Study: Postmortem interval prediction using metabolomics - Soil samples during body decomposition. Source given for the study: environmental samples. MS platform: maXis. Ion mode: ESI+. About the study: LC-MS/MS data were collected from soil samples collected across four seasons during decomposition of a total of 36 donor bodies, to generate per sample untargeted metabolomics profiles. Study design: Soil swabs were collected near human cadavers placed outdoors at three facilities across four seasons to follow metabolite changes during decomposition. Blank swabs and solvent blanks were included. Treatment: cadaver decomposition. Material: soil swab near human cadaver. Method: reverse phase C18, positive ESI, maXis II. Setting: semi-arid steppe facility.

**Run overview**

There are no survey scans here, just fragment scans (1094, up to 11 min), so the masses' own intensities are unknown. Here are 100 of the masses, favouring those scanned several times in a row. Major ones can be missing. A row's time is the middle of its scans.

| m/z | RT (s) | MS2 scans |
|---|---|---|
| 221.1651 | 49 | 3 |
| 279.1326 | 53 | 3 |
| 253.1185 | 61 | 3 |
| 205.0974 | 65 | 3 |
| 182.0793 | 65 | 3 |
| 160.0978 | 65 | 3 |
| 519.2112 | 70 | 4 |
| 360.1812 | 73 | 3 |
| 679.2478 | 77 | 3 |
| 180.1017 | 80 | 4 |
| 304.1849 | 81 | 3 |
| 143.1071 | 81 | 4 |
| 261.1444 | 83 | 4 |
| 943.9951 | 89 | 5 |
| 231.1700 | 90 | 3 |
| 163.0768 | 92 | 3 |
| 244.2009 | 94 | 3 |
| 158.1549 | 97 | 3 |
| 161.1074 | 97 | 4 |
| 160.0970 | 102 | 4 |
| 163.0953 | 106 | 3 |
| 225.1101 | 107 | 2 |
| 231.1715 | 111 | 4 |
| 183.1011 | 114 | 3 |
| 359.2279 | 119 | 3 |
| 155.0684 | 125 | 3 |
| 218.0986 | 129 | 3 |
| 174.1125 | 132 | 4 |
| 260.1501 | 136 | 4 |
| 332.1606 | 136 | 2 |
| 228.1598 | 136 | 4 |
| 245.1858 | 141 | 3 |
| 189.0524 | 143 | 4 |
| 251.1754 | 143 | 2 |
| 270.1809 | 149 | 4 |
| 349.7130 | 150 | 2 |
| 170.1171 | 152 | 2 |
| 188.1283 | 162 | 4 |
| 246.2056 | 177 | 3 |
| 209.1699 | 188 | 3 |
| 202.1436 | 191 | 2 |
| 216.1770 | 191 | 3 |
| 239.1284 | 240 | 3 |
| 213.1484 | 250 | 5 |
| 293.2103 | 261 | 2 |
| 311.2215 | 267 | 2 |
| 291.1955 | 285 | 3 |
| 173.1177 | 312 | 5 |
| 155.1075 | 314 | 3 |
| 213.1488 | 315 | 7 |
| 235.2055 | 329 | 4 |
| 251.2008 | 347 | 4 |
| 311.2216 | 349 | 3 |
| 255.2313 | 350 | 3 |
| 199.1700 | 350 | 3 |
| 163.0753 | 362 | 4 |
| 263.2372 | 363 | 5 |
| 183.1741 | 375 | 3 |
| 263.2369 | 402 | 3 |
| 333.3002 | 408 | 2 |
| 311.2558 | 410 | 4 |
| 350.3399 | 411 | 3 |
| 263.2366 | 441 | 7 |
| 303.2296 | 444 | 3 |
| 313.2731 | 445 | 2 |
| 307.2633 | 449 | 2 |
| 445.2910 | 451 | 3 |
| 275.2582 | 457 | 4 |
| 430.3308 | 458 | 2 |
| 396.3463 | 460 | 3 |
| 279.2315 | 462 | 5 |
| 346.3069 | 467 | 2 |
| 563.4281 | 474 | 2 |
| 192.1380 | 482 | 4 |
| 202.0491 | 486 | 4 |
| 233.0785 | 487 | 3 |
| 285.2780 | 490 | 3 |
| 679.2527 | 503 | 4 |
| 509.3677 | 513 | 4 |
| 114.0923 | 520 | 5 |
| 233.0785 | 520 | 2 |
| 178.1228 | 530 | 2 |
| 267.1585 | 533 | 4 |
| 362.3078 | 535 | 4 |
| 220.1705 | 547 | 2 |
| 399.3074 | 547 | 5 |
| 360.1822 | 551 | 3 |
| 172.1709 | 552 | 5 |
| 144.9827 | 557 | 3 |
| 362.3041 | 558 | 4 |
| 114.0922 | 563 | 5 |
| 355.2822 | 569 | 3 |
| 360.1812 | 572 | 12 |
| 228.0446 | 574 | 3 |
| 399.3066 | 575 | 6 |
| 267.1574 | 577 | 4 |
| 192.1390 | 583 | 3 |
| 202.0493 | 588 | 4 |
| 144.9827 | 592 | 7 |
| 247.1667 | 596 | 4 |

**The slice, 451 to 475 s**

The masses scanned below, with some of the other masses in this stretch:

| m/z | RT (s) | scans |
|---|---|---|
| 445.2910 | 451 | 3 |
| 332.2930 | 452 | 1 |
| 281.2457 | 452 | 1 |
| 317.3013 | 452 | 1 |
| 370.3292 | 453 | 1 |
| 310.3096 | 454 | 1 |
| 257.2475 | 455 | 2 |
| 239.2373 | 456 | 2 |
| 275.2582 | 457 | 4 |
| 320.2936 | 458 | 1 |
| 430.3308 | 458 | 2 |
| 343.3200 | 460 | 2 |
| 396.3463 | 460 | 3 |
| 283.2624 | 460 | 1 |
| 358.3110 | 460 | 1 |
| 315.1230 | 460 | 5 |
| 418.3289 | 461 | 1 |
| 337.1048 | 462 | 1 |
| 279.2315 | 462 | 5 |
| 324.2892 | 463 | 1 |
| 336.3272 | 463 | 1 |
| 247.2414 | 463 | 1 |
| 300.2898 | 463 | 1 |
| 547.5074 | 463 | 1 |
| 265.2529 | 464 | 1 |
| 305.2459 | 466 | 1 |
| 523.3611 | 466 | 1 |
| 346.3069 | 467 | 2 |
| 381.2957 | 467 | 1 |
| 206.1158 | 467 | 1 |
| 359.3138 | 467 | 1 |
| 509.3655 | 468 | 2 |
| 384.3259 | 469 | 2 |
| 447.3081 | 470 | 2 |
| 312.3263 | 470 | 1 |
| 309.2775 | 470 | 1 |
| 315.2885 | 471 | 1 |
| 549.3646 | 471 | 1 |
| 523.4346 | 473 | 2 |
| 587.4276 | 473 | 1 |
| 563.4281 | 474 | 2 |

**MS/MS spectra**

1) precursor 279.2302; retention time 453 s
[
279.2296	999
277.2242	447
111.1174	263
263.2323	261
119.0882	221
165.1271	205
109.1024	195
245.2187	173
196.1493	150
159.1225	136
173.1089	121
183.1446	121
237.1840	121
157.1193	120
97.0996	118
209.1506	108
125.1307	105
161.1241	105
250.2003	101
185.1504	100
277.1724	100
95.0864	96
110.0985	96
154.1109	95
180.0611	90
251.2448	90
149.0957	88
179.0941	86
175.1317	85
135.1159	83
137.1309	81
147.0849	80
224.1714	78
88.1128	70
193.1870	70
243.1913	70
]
Composition C18H31O2+; not identified further. A better scan would help confirm this.

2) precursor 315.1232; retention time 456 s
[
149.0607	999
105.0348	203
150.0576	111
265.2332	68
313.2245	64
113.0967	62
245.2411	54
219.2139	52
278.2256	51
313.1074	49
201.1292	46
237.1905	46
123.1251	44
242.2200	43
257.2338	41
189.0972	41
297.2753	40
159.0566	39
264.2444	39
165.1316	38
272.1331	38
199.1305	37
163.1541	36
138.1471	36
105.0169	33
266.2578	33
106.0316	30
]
Tentatively Diethylene glycol dibenzoate, O=C(OCCOCCOC(=O)c1ccccc1)c1ccccc1 (C18H18O5, [M+H]+).
Chance of each structure for C18H18O5 [M+H]+: Diethylene glycol dibenzoate, O=C(OCCOCCOC(=O)c1ccccc1)c1ccccc1 (0.54); something else (0.46)
Fragment ions: 201.1292 C14H17O+; 149.0607 C9H9O2+; 113.0967 C7H13O+; 105.0348 C7H5O+

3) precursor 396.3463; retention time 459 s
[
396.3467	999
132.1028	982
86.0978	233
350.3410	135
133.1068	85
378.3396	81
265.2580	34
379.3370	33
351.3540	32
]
Level 3: C24H45NO3 | [M+H]+ | FA 18:1 amide of leucine or isomer.
Fragment ions: 396.3467 C24H46NO3+ (precursor); 378.3396 C24H44NO2+ (loss of H2O); 350.3410 C23H44NO+ (loss of CH2O2); 132.1028 C6H14NO2+; 86.0978 C5H12N+

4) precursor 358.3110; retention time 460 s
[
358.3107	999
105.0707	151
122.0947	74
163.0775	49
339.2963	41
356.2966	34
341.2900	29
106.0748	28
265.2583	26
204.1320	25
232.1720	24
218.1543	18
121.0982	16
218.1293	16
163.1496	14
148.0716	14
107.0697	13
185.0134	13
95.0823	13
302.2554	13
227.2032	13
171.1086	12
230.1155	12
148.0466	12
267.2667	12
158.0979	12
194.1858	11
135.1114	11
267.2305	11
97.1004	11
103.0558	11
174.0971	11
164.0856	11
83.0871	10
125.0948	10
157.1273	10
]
Best ion formula, uncertain: C24H40NO+.
Fragment ions: 358.3107 C24H40NO+ (precursor); 267.2667 C18H35O+ (loss of C6H5N); 232.1720 C15H22NO+; 218.1543 C14H20NO+; 163.1496 C12H19+; 158.0979 C11H12N+; 125.0948 C8H13O+; 122.0947 C8H12N+; 105.0707 C8H9+; 103.0558 C8H7+; 97.1004 C7H13+; 83.0871 C6H11+

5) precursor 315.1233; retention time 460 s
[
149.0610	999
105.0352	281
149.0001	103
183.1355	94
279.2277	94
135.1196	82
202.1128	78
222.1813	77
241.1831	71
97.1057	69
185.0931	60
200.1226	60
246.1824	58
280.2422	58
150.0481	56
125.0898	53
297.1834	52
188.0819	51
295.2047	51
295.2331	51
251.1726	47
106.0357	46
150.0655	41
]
Tentatively Diethylene glycol dibenzoate, O=C(OCCOCCOC(=O)c1ccccc1)c1ccccc1 (C18H18O5, [M+H]+).
Chance of each structure for C18H18O5 [M+H]+: Diethylene glycol dibenzoate, O=C(OCCOCCOC(=O)c1ccccc1)c1ccccc1 (0.63); something else (0.37)
Fragment ions: 149.0610 C9H9O2+; 105.0352 C7H5O+

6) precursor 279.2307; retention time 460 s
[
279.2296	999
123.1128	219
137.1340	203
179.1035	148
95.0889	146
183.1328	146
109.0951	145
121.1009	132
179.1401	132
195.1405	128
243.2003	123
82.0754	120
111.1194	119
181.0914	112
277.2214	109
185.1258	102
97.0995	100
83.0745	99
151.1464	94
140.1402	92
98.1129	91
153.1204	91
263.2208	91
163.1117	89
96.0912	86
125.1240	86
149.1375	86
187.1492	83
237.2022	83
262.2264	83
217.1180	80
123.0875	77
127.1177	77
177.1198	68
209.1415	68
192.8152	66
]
Composition C18H31O2+; not identified further. A better scan would help confirm this.

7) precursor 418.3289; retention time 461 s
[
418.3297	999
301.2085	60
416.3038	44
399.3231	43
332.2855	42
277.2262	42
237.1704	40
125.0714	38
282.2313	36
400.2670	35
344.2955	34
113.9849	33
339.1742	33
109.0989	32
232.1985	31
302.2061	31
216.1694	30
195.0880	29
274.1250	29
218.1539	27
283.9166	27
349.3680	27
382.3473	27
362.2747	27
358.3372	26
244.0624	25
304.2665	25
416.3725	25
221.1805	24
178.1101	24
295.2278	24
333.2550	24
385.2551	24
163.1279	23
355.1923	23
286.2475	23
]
Comes out with scan 3, and together they fit one molecule, C24H45NO3, as [M+H]+ there and [M+Na]+ here. So this ion is probably C24H45NNaO3+.

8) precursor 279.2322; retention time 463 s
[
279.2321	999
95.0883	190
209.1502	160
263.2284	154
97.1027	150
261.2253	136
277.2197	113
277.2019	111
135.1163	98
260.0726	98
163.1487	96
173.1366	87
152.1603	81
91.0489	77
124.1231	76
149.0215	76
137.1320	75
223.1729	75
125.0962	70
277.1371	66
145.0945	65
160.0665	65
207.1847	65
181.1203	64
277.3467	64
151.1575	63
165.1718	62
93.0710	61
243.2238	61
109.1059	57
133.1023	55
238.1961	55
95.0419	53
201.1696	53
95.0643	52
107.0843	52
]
Composition C18H31O2+; not identified further. A better scan would help confirm this.

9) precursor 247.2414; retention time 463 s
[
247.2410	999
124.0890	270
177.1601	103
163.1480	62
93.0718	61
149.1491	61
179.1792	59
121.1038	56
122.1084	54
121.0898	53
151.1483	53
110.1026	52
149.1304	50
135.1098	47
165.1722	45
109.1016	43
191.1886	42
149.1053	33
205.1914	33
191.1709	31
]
Best ion formula, uncertain: C18H31+. This ion alone may not settle the call.

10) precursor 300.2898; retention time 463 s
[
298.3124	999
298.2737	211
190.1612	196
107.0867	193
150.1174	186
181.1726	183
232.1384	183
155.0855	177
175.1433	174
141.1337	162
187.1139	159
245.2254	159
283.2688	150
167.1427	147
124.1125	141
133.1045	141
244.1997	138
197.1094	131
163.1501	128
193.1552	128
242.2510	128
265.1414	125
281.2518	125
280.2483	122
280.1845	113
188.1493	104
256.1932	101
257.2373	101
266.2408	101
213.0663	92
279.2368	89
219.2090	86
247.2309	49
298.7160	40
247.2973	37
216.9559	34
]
Best ion formula, uncertain: C18H38NO2+. Some main peaks are unassigned, so the spectrum may be mixed.

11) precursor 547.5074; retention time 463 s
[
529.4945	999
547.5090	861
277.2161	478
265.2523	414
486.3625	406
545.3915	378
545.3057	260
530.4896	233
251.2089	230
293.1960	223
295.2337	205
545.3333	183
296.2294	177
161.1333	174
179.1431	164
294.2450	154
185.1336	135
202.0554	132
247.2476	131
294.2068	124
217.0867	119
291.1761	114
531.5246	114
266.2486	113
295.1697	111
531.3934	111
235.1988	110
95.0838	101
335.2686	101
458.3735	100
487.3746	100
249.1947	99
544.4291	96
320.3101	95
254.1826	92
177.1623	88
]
Best ion formula, uncertain: C36H67O3+. This ion alone may not settle the call.

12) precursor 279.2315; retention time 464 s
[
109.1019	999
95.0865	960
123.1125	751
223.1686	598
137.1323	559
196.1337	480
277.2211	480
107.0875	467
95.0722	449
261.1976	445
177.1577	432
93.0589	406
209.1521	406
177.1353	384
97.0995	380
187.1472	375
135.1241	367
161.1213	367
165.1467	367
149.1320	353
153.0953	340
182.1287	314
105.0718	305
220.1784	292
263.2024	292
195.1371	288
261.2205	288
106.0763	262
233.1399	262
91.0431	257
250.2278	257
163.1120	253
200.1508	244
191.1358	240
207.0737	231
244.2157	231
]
Precursor loses H2O to 261.2205, C4H8 to 223.1686. Low-mass fragments fit 109.1019 C8H13+, 97.0995 C7H13+, 95.0865 C7H11+. Formula: undetermined. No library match.

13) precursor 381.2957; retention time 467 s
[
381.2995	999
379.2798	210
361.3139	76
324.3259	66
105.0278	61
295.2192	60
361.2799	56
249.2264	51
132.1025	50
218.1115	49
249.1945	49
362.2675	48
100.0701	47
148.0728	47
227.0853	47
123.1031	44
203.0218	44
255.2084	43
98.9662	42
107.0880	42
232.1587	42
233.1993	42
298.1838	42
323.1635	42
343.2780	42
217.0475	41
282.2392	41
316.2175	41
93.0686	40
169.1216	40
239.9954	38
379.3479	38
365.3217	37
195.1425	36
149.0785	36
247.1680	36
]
Composition C21H42NaO4+; not identified further. This ion alone may not settle the call.

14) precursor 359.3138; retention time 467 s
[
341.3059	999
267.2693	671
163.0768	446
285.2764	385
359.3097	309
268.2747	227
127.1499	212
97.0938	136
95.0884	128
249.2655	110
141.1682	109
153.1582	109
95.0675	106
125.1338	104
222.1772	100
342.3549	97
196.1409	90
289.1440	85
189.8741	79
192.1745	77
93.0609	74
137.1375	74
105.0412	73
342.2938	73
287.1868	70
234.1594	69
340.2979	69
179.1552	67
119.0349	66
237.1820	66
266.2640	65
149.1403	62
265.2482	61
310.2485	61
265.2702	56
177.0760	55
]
Likely formula C21H42O4 ([M+H]+, ion C21H43O4+).
Fragment ions: 341.3059 C21H41O3+ (loss of H2O); 285.2764 C18H37O2+ (loss of C3H6O2); 267.2693 C18H35O+ (loss of C3H8O3); 127.1499 C9H19+; 125.1338 C9H17+; 119.0349 C4H7O4+

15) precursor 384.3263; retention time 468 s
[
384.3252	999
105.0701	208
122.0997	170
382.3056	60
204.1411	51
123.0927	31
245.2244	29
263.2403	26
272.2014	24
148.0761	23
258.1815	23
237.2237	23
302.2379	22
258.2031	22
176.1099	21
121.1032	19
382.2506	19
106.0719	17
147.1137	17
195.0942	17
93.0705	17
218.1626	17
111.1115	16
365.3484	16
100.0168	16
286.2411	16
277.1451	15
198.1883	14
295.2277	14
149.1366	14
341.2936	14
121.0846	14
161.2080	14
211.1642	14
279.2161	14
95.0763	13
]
Composition C26H42NO+; not identified further.

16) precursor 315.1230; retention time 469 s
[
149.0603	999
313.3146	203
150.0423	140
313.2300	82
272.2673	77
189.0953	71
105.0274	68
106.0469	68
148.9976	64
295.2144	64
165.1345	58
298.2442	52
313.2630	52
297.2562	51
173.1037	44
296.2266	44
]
Likely Diethylene glycol dibenzoate, O=C(OCCOCCOC(=O)c1ccccc1)c1ccccc1 (C18H18O5, [M+H]+). A better scan would help confirm this.
Chance of each structure for C18H18O5 [M+H]+: Diethylene glycol dibenzoate, O=C(OCCOCCOC(=O)c1ccccc1)c1ccccc1 (0.76); something else (0.24)
Fragment ions: 149.0603 C9H9O2+ (*CCOC(=O)c1ccccc1)

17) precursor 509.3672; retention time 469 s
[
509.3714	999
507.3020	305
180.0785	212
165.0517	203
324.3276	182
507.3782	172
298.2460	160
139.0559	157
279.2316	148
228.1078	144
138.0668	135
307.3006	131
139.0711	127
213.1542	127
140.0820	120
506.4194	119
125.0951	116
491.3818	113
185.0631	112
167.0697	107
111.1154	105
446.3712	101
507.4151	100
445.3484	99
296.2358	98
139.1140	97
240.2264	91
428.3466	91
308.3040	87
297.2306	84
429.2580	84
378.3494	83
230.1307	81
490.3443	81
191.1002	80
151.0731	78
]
Precursor loses CH2O2 + H2O to 445.3484. Low-mass fragments fit 111.1154 C8H15+. Formula: undetermined. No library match.

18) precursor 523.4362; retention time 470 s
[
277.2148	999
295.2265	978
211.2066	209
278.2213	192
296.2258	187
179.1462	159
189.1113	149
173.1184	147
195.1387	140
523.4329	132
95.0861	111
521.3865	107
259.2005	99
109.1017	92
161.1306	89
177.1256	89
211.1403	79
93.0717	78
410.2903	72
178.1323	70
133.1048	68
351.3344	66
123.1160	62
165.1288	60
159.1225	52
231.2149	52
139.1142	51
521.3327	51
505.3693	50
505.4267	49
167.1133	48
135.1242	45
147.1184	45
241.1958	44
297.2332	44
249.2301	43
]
Low-mass fragments fit 109.1017 C8H13+, 95.0861 C7H11+, 93.0717 C7H9+. Formula: undetermined. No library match.

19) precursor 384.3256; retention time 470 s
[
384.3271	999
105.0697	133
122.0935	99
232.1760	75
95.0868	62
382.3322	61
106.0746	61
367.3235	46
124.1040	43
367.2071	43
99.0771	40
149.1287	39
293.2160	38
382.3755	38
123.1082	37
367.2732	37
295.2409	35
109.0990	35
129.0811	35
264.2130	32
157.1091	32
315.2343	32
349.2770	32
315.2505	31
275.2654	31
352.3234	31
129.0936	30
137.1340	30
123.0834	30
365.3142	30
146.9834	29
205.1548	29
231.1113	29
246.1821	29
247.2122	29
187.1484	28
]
A weak lead: FA 18:2 amide of phenylethylamine, C26H41NO, [M+H]+.

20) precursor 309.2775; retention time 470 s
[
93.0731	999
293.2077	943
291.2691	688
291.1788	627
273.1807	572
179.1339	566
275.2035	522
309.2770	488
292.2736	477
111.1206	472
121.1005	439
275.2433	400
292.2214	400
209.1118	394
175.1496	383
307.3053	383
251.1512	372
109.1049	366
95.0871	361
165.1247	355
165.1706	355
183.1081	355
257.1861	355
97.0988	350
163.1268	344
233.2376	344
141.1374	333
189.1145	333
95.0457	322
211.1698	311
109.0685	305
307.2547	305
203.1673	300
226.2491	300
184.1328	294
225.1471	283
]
Best ion formula, uncertain: C20H37O2+. Some main peaks are unassigned, so the spectrum may be mixed.

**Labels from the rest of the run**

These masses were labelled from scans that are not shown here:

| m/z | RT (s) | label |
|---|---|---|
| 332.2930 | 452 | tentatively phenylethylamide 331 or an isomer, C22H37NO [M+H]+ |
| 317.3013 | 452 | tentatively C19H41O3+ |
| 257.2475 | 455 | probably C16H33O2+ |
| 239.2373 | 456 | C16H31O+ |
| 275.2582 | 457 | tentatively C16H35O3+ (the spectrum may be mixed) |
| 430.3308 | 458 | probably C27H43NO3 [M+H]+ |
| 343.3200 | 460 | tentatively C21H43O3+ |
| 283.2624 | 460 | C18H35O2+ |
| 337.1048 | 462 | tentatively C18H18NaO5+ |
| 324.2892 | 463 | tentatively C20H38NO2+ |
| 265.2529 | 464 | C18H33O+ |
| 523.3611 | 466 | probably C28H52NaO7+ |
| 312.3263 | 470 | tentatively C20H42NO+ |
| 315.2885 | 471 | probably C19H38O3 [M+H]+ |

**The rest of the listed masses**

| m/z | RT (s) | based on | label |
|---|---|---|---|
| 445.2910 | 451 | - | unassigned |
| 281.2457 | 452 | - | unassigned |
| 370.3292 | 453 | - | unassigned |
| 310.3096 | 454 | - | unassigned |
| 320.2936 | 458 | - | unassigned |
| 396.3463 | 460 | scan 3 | tentatively FA 18:1 amide of leucine or an isomer, C24H45NO3 [M+H]+ |
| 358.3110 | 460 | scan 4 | tentatively C24H40NO+ |
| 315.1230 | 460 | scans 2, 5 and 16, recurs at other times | likely Diethylene glycol dibenzoate, C18H18O5 [M+H]+, usually a lab contaminant (perhaps background, or a peak's tail) |
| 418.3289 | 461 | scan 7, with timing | probably [M+Na]+ of the molecule that gives 396.3463 (tentatively FA 18:1 amide of leucine or an isomer) |
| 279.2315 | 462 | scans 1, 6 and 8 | probably C18H31O2+ |
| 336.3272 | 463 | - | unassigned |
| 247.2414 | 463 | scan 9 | tentatively C18H31+ |
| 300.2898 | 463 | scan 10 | tentatively C18H38NO2+ (the spectrum may be mixed) |
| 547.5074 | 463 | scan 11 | tentatively C36H67O3+ |
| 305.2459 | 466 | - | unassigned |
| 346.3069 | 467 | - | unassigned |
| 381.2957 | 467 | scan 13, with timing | probably [M+Na]+ of the molecule that gives 359.3138 (C21H42O4) |
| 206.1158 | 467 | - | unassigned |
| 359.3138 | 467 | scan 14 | probably C21H42O4 [M+H]+ |
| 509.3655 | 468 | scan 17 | unassigned |
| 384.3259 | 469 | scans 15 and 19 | tentatively FA 18:2 amide of phenylethylamine, C26H41NO [M+H]+ |
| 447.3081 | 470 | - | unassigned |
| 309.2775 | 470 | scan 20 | tentatively C20H37O2+ (the spectrum may be mixed) |
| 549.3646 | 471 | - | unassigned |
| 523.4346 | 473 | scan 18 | unassigned |
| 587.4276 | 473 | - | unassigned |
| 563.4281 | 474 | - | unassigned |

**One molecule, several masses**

- At 460 s, 2 masses probably come from one molecule, tentatively FA 18:1 amide of leucine or an isomer (C24H45NO3): 396.3463 [M+H]+ and 418.3289 [M+Na]+.
- At 467 s, 2 masses probably come from one molecule, C21H42O4: 359.3138 [M+H]+ and 381.2957 [M+Na]+.